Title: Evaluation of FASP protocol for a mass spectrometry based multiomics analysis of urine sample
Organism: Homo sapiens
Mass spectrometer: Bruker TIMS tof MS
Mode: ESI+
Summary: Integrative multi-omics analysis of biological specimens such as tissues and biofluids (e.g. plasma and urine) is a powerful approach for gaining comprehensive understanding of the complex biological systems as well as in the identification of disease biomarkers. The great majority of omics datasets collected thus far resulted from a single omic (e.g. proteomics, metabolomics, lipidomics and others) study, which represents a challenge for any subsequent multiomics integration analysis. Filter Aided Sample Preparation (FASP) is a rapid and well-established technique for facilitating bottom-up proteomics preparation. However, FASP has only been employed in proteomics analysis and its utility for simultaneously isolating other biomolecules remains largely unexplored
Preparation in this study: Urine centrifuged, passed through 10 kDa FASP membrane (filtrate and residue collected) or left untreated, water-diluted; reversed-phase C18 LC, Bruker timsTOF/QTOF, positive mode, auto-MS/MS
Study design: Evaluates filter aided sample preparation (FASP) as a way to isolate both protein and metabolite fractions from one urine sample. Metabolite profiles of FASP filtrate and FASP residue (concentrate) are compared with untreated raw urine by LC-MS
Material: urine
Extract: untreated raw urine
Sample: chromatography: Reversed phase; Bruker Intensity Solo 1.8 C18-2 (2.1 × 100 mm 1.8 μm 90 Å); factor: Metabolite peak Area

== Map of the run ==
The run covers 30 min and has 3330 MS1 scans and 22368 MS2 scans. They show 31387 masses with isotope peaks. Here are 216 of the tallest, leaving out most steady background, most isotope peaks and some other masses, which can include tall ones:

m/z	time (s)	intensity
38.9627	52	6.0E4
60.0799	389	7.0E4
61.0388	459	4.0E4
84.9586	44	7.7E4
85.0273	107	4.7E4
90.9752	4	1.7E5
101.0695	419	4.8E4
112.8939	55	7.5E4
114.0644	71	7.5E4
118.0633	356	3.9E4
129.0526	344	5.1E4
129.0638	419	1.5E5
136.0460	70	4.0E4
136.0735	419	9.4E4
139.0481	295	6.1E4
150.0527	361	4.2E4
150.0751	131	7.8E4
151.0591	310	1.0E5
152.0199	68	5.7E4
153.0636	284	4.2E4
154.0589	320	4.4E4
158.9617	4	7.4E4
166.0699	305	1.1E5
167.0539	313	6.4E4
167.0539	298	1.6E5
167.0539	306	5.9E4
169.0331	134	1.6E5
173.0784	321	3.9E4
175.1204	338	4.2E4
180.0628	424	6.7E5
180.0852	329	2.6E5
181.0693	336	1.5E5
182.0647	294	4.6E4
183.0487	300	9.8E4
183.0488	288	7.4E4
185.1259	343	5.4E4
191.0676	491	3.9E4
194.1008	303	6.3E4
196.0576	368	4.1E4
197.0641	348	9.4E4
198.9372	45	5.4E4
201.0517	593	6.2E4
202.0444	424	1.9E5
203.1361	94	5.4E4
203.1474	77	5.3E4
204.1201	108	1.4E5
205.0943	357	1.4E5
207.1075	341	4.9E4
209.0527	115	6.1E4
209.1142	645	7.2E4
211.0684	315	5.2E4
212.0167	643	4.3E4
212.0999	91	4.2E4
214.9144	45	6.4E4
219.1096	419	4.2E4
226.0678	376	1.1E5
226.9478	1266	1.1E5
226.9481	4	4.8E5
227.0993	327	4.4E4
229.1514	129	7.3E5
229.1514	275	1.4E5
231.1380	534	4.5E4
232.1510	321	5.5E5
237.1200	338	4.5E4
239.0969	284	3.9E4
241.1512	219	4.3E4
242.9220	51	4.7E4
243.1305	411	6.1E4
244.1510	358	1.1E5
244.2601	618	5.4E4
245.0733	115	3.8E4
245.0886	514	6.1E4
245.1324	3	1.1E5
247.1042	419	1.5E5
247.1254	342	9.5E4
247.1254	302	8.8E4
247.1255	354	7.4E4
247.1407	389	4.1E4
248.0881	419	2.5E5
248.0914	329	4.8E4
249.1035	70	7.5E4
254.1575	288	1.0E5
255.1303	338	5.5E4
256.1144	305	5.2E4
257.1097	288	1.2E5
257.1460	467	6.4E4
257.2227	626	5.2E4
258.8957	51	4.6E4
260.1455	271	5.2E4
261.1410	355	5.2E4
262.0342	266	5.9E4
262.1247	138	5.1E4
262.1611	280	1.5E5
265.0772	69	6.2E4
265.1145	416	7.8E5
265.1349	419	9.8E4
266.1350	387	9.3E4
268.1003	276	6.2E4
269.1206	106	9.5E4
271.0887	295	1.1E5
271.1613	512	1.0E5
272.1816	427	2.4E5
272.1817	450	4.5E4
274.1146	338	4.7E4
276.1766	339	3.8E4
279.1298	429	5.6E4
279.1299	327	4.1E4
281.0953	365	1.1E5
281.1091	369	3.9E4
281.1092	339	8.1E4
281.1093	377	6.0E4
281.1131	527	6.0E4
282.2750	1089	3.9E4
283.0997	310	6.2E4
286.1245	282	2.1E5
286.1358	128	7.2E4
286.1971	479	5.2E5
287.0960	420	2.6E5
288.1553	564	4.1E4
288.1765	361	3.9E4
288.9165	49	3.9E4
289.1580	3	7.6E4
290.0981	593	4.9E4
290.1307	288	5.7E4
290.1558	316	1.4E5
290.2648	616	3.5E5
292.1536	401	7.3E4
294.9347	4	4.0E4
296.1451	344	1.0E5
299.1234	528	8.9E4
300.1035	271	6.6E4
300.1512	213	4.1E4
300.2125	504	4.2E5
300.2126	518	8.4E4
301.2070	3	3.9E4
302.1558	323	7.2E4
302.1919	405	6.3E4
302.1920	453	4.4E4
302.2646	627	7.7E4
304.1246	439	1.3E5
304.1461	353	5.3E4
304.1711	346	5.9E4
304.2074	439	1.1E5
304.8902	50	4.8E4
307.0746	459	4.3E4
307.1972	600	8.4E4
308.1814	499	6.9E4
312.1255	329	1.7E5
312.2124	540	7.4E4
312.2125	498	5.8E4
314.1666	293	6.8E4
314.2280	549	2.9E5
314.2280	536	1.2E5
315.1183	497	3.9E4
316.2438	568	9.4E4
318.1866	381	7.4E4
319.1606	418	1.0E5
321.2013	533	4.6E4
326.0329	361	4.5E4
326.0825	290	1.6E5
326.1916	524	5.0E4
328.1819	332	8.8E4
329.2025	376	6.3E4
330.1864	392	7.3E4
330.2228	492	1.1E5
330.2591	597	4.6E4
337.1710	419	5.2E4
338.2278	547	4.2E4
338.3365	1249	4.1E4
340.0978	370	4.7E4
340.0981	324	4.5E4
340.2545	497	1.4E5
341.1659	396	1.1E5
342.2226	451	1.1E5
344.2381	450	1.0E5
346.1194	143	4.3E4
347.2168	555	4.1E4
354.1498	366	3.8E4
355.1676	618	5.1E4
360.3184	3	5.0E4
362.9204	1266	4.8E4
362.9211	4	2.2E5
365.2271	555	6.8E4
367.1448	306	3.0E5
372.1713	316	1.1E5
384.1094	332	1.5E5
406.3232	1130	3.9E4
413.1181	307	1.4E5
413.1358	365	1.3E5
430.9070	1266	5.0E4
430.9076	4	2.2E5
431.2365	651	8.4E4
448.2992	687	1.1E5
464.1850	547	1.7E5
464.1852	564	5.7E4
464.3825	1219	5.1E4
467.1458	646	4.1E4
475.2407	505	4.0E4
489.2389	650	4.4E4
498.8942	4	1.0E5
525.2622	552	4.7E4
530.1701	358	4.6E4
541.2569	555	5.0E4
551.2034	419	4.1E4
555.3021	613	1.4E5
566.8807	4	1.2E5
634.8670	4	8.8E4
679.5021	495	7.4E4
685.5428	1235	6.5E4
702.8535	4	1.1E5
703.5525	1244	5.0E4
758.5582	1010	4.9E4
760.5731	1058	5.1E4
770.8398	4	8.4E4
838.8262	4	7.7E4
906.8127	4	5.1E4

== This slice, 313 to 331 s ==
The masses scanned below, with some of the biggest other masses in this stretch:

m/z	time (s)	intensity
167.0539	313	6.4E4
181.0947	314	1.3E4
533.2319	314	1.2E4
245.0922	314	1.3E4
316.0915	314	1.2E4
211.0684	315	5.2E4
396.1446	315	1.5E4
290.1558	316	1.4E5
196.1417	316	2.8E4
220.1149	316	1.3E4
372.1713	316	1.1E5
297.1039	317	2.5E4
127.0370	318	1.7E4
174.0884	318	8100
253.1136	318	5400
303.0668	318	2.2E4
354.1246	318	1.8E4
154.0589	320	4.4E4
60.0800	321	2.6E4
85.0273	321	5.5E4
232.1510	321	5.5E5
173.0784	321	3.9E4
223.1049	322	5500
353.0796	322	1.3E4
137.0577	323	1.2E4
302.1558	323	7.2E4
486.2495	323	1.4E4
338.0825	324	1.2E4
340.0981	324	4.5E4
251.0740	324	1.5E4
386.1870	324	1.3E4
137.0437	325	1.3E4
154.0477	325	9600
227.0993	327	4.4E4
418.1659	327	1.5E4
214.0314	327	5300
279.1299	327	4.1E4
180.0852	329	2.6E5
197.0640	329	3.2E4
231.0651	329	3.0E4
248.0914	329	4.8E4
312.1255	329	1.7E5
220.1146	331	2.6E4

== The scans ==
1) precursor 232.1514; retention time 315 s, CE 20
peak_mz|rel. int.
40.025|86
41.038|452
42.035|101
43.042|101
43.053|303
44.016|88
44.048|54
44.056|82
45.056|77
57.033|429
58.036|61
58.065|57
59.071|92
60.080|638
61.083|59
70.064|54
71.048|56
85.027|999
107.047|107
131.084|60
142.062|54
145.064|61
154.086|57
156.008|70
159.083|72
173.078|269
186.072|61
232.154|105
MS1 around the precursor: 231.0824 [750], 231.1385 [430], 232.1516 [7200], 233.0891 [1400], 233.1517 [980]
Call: The ion is C11H22NO4+. A better scan would help confirm this. Estimated probability 0.97.
Assigned peaks:
41.038 C3H5+
42.035 C2H4N+
43.053 C3H7+
44.048 C2H6N+
57.033 C3H5O+
58.065 C3H8N+
60.080 C3H10N+
70.064 C4H8N+
71.048 C4H7O+
85.027 C4H5O2+
131.084 C10H11+
154.086 C8H12NO2+
232.154 C11H22NO4+ precursor

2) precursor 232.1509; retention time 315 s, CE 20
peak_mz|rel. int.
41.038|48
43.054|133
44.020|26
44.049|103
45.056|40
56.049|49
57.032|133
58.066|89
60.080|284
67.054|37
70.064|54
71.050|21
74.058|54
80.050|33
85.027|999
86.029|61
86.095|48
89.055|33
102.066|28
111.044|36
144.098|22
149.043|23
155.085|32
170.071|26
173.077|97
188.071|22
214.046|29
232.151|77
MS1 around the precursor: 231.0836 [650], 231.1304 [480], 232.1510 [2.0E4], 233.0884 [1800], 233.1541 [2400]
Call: The ion is C11H22NO4+. A better scan would help confirm this. Estimated probability 0.97.
Assigned peaks:
41.038 C3H5+
43.054 C3H7+
44.049 C2H6N+
56.049 C3H6N+
57.032 C3H5O+
58.066 C3H8N+
60.080 C3H10N+
70.064 C4H8N+
74.058 C3H8NO+
85.027 C4H5O2+
86.095 C5H12N+
232.151 C11H22NO4+ precursor

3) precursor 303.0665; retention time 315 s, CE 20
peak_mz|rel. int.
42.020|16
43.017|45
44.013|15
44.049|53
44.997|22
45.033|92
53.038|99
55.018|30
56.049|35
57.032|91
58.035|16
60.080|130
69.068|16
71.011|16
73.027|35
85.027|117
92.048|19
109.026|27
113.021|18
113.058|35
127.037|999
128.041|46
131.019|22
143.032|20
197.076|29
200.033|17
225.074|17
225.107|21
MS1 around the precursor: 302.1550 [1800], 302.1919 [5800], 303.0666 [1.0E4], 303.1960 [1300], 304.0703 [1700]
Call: C12H15O9+; most likely C12H14O9 as [M+H]+. No structure assigned. A better scan would help confirm this. Estimated probability 0.91.
Assigned peaks:
43.017 C2H3O+
45.033 C2H5O+
53.038 C4H5+
57.032 C3H5O+
85.027 C4H5O2+
127.037 C6H7O3+

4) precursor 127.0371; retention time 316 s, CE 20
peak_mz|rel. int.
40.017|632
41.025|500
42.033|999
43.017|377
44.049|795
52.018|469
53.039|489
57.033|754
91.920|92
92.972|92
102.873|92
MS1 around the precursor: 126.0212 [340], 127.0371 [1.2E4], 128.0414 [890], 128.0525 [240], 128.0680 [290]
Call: Appears at about the same time as scan 3, whose fragments include this mass, so it may be a piece formed before the scan. From this scan alone: The ion is C6H7O3+. A better scan would help confirm this. Some main peaks are unassigned, so the spectrum may be mixed.

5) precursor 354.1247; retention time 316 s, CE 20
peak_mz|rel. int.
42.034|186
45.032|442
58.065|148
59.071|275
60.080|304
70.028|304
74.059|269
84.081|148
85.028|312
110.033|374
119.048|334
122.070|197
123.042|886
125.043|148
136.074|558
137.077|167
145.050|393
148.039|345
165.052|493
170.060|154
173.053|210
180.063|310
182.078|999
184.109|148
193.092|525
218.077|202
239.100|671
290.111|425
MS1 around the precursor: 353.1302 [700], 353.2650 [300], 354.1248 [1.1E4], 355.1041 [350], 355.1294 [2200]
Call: C15H20N3O7+; most likely C15H19N3O7 as [M+H]+. No structure assigned. A better scan would help confirm this. Estimated probability 0.79.
Assigned peaks:
42.034 C2H4N+
45.032 C2H5O+
58.065 C3H8N+
60.080 C3H10N+
70.028 C3H4NO+
74.059 C3H8NO+
84.081 C5H10N+
85.028 C4H5O2+
110.033 C4H4N3O+
119.048 C8H7O+
122.070 C6H8N3+
136.074 C8H10NO+
145.050 C6H9O4+
148.039 C8H6NO2+
170.060 C11H8NO+
173.053 C6H9N2O4+
180.063 C9H10NO3+
182.078 C9H12NO3+
218.077 C7H12N3O5+
239.100 C11H15N2O4+
290.111 C14H16N3O4+ (CH2O2 + H2O lost)
Structure candidates for C15H19N3O7 [M+H]+, most likely first:
Asp-Gly-Tyr, NC(CC(=O)O)C(=O)NCC(=O)NC(Cc1ccc(O)cc1)C(=O)O: 0.42
Gly-Asp-Tyr, NCC(=O)NC(CC(=O)O)C(=O)NC(Cc1ccc(O)cc1)C(=O)O: 0.03
not listed: 0.55

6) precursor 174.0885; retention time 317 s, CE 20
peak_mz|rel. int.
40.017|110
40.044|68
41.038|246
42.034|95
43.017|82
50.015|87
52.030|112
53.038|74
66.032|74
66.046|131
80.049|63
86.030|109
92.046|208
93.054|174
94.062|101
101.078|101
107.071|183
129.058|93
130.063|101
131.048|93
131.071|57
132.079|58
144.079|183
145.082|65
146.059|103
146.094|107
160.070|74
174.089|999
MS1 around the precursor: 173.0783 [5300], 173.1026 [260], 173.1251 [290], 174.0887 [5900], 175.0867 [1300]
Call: Ion formula probably C11H12NO+. This spectrum alone may not be enough to confirm it. Estimated probability 0.69.
Assigned peaks:
40.017 C2H2N+
41.038 C3H5+
42.034 C2H4N+
43.017 C2H3O+
53.038 C4H5+
66.032 C4H4N+
80.049 C5H6N+ (C6H6O lost)
130.063 C9H8N+ (C2H4O lost)
131.048 C9H7O+ (C2H5N lost)
132.079 C9H10N+ (C2H2O lost)
144.079 C10H10N+ (CH2O lost)
146.059 C9H8NO+ (C2H4 lost)
174.089 C11H12NO+ precursor

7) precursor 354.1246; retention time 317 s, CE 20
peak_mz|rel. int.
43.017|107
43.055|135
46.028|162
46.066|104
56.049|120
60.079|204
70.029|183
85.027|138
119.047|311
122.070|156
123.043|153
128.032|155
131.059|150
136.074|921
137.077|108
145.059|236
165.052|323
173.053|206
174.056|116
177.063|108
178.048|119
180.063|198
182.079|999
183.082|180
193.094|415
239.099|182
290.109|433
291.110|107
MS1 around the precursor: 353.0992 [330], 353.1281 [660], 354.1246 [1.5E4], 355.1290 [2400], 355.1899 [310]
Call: C15H20N3O7+; most likely C15H19N3O7 as [M+H]+. No structure assigned. A better scan would help confirm this. Estimated probability 0.85.
Assigned peaks:
43.017 C2H3O+
43.055 C3H7+
46.028 CH4NO+
46.066 C2H8N+
56.049 C3H6N+
60.079 C3H10N+
70.029 C3H4NO+
85.027 C4H5O2+
122.070 C6H8N3+
123.043 C7H7O2+
128.032 C5H6NO3+
131.059 C8H7N2+
136.074 C8H10NO+
145.059 C5H9N2O3+
173.053 C6H9N2O4+
174.056 C10H8NO2+
177.063 C9H9N2O2+
178.048 C9H8NO3+
182.079 C9H12NO3+
Structure candidates for C15H19N3O7 [M+H]+, most likely first:
Asp-Gly-Tyr, NC(CC(=O)O)C(=O)NCC(=O)NC(Cc1ccc(O)cc1)C(=O)O: 0.47
Gly-Asp-Tyr, NCC(=O)NC(CC(=O)O)C(=O)NC(Cc1ccc(O)cc1)C(=O)O: 0.03
not listed: 0.50

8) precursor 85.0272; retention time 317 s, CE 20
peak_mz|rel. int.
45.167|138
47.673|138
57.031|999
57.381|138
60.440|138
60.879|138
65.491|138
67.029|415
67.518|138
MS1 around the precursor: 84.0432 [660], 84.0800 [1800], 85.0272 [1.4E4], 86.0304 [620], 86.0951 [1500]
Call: Elutes with scan 1, whose fragments include this mass, so it may be a piece formed before the scan. From this scan alone: The ion is C4H5O2+. A better scan would help confirm this. Some main peaks are unassigned, so the spectrum may be mixed.

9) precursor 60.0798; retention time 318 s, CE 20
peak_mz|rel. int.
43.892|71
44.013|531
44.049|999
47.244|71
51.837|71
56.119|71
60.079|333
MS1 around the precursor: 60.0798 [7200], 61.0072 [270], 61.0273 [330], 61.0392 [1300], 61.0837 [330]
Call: Elutes with scan 1, which has this ion among its fragments, so it may be a piece formed before the scan. From this scan alone: The ion is C3H10N+. Possibly formed in the source. Estimated probability 0.98.
Assigned peaks:
44.049 C2H6N+ (CH4 lost)
60.079 C3H10N+ precursor

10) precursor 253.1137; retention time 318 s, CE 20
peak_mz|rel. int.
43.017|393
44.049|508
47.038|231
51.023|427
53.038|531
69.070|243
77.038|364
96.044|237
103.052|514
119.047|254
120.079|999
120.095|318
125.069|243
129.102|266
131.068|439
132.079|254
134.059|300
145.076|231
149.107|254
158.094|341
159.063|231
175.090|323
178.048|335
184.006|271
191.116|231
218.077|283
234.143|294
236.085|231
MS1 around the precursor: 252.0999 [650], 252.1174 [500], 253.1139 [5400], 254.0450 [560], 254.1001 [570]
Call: Ion formula probably C10H18N2NaO4+. This ion alone may not settle the call. Estimated probability 0.73.
Assigned peaks:
43.017 C2H3O+
44.049 C2H6N+
51.023 C4H3+
53.038 C4H5+
69.070 C5H9+
77.038 C6H5+
96.044 C5H6NO+
129.102 C6H13N2O+
131.068 C6H11O3+
134.059 C8H8NO+
145.076 C9H9N2+
149.107 C9H13N2+
158.094 C9H13NNa+ (CH5NO4 lost)
178.048 C7H9NNaO3+ (C3H9NO lost)
191.116 C9H16N2NaO+ (CH2O3 lost)
236.085 C10H15NNaO4+ (NH3 lost)

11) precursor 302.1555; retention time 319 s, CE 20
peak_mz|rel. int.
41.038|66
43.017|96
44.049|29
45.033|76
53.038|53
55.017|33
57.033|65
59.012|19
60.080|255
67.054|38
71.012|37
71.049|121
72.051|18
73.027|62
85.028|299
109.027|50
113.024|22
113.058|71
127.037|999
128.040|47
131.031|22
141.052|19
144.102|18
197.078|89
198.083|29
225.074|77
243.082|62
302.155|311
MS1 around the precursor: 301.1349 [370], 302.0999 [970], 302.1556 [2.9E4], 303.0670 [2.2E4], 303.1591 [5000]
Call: C14H24NO6+; most likely C14H23NO6 as [M+H]+. No structure assigned. Estimated probability 0.91. Class: Fatty Acyls.
Assigned peaks:
41.038 C3H5+
43.017 C2H3O+
45.033 C2H5O+
53.038 C4H5+
57.033 C3H5O+
60.080 C3H10N+
71.049 C4H7O+
73.027 C3H5O2+
85.028 C4H5O2+
109.027 C6H5O2+
113.058 C6H9O2+
127.037 C6H7O3+
197.078 C10H13O4+
225.074 C11H13O5+
243.082 C11H15O6+ (C3H9N lost)
302.155 C14H24NO6+ precursor

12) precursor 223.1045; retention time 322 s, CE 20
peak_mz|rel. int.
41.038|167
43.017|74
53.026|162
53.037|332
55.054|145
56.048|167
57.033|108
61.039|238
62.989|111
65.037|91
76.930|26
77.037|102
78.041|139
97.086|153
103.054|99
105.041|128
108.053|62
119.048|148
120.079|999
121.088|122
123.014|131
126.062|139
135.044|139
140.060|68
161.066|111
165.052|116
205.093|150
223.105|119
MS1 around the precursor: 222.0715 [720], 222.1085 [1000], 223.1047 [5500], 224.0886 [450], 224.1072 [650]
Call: Candidate ion formulas, none certain: C11H15N2O3+ 0.55. Top candidate: [M+H]+ of C11H14N2O3. Assuming C11H15N2O3+: assigned product ions: 165.052 C9H9O3+, 135.044 C8H7O2+, 120.079 C8H10N+, 119.048 C8H7O+, 103.054 C8H7+, 77.037 C6H5+, 65.037 C5H5+, 57.033 C3H5O+, 56.048 C3H6N+, 55.054 C4H7+, 53.037 C4H5+, 43.017 C2H3O+, 41.038 C3H5+. Mass differences fit H2O to 205.093.

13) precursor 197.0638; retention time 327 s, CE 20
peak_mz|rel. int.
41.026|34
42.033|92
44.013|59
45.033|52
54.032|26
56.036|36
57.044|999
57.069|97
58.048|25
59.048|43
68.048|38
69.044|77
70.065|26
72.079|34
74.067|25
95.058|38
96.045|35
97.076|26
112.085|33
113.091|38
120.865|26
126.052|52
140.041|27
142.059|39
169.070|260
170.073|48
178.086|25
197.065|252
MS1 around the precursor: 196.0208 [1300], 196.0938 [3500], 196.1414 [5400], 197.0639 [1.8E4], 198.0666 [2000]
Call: C7H9N4O3+; most likely C7H8N4O3 as [M+H]+. No structure assigned. Estimated probability 0.96. Class: Imidazopyrimidines.
Assigned peaks:
42.033 C2H4N+
44.013 CH2NO+
45.033 C2H5O+
57.044 C2H5N2+
57.069 C4H9+
59.048 C3H7O+
69.044 C3H5N2+
169.070 C6H9N4O2+ (CO lost)
197.065 C7H9N4O3+ precursor
Structure candidates for C7H8N4O3 [M+H]+, most likely first:
1,3-dimethyluric acid, Cn1c(=O)c2[nH]c(=O)[nH]c2n(C)c1=O: 0.44
1,9-dimethyluric acid, Cn1c(=O)[nH]c2c([nH]c(=O)n2C)c1=O: 0.07
CN1C(=O)NC2=NC(=O)N(C)C2C1=O: 0.04
not listed: 0.45

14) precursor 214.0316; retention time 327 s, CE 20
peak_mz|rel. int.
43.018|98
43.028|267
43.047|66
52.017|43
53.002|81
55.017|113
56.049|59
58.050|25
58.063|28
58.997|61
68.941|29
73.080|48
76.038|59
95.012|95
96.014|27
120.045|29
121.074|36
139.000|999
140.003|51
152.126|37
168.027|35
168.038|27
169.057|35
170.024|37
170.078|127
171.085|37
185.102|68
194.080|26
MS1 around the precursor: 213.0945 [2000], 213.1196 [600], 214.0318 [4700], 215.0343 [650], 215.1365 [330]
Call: Candidate ion formulas, none certain: C8H8NO6+ 0.58; C6H7F3NO4+ 0.36. Top candidate: [M+H]+ of C8H7NO6. Assuming C8H8NO6+: fragments: 95.012 C5H3O2+, 55.017 C3H3O+, 53.002 C3HO+, 52.017 C3H2N+, 43.018 C2H3O+. Mass differences fit C2H5NO2 to 139.000.

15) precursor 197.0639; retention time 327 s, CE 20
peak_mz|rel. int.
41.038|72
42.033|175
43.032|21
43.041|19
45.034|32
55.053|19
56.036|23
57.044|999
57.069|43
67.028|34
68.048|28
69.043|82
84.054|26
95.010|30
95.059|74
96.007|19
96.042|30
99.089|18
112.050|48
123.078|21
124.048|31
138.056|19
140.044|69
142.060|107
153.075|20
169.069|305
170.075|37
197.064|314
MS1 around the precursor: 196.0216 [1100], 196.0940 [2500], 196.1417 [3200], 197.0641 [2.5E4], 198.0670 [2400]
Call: C7H9N4O3+; most likely C7H8N4O3 as [M+H]+. No structure assigned. Estimated probability 0.97. Class: Imidazopyrimidines.
Assigned peaks:
41.038 C3H5+
42.033 C2H4N+
57.044 C2H5N2+
57.069 C4H9+
69.043 C3H5N2+
95.059 C5H7N2+
112.050 C4H6N3O+ (C3H3NO2 lost)
140.044 C5H6N3O2+ (C2H3NO lost)
142.060 C5H8N3O2+ (C2HNO lost)
169.069 C6H9N4O2+ (CO lost)
197.064 C7H9N4O3+ precursor
Structure candidates for C7H8N4O3 [M+H]+, most likely first:
1,3-dimethyluric acid, Cn1c(=O)c2[nH]c(=O)[nH]c2n(C)c1=O: 0.45
1,9-dimethyluric acid, Cn1c(=O)[nH]c2c([nH]c(=O)n2C)c1=O: 0.07
CN1C(=O)NC2=NC(=O)N(C)C2C1=O: 0.04
not listed: 0.44

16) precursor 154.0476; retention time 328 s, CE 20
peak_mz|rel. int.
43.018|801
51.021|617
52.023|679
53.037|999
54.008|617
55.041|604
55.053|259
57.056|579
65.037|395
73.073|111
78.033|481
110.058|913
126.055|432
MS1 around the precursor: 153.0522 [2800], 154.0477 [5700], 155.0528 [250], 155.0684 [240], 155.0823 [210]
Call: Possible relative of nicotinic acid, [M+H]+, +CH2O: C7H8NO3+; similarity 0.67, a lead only. Mass differences fit CO2 to 110.058. Fragments with one fitting formula: 55.053 C4H7+, 43.018 C2H3O+.

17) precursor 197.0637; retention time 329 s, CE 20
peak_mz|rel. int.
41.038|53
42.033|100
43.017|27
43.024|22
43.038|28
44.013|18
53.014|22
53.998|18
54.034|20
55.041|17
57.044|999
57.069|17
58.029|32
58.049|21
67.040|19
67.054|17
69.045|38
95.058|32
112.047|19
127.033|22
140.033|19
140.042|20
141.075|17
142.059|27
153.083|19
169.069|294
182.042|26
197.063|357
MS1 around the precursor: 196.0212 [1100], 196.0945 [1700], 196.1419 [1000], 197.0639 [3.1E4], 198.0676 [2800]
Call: C7H9N4O3+; most likely C7H8N4O3 as [M+H]+. No structure assigned. Estimated probability 0.96. Class: Imidazopyrimidines.
Assigned peaks:
41.038 C3H5+
42.033 C2H4N+
57.044 C2H5N2+
169.069 C6H9N4O2+ (CO lost)
Structure candidates for C7H8N4O3 [M+H]+, most likely first:
1,3-dimethyluric acid, Cn1c(=O)c2[nH]c(=O)[nH]c2n(C)c1=O: 0.44
1,9-dimethyluric acid, Cn1c(=O)[nH]c2c([nH]c(=O)n2C)c1=O: 0.07
CN1C(=O)NC2=NC(=O)N(C)C2C1=O: 0.04
not listed: 0.45

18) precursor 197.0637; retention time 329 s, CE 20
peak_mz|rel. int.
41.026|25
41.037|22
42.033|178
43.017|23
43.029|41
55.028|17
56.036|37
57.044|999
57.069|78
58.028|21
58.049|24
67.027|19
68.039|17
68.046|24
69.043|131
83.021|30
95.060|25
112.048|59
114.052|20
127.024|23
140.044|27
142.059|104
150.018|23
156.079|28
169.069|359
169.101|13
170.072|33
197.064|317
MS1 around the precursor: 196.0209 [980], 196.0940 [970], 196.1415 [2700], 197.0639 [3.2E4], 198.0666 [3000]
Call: C7H9N4O3+; most likely C7H8N4O3 as [M+H]+. No structure assigned. Estimated probability 0.98. Class: Imidazopyrimidines.
Assigned peaks:
42.033 C2H4N+
57.044 C2H5N2+
57.069 C4H9+
69.043 C3H5N2+
142.059 C5H8N3O2+ (C2HNO lost)
169.069 C6H9N4O2+ (CO lost)
197.064 C7H9N4O3+ precursor
Structure candidates for C7H8N4O3 [M+H]+, most likely first:
1,3-dimethyluric acid, Cn1c(=O)c2[nH]c(=O)[nH]c2n(C)c1=O: 0.45
1,9-dimethyluric acid, Cn1c(=O)[nH]c2c([nH]c(=O)n2C)c1=O: 0.07
CN1C(=O)NC2=NC(=O)N(C)C2C1=O: 0.04
not listed: 0.44

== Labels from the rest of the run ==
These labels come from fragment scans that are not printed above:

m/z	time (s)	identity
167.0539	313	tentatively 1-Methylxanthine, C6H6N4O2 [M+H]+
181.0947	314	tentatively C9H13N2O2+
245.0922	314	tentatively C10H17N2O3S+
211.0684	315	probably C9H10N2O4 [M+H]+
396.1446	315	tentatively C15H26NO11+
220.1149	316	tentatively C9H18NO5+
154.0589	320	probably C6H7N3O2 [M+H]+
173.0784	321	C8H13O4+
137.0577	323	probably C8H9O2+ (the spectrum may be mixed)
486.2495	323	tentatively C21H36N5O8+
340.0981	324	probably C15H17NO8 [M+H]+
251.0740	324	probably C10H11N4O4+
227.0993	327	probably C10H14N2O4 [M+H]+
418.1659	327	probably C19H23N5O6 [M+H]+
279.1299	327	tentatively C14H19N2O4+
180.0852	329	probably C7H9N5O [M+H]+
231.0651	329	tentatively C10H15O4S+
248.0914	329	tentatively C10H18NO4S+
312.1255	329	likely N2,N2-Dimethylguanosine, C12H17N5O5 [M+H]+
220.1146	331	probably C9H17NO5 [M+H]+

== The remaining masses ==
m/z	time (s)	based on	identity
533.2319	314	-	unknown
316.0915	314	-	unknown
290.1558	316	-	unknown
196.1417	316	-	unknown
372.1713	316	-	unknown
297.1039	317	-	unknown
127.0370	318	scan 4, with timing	C6H7O3+, probably an in-source fragment of the molecule that gives 303.0668 (C12H14O9)
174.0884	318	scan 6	tentatively C11H12NO+
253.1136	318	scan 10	tentatively C10H18N2NaO4+
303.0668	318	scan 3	probably C12H14O9 [M+H]+
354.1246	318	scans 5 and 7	probably C15H19N3O7 [M+H]+
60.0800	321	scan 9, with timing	C3H10N+, probably an in-source fragment of the molecule that gives 302.1558 (C14H23NO6)
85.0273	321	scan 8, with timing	C4H5O2+, probably an in-source fragment of the molecule that gives 302.1558 (C14H23NO6)
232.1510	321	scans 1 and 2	probably C11H22NO4+
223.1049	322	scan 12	unknown
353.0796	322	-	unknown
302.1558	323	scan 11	probably C14H23NO6 [M+H]+
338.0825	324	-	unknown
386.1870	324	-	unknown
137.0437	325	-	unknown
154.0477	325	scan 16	unknown
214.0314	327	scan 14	unknown
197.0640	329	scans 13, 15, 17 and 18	probably C7H8N4O3 [M+H]+

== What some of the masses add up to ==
- At 318 s, 2 masses probably come from one molecule, C12H14O9: 303.0668 [M+H]+ and 127.0370 fragment.
- At 323 s, 3 masses probably come from one molecule, C14H23NO6: 302.1558 [M+H]+, 60.0800 fragment and 85.0273 fragment.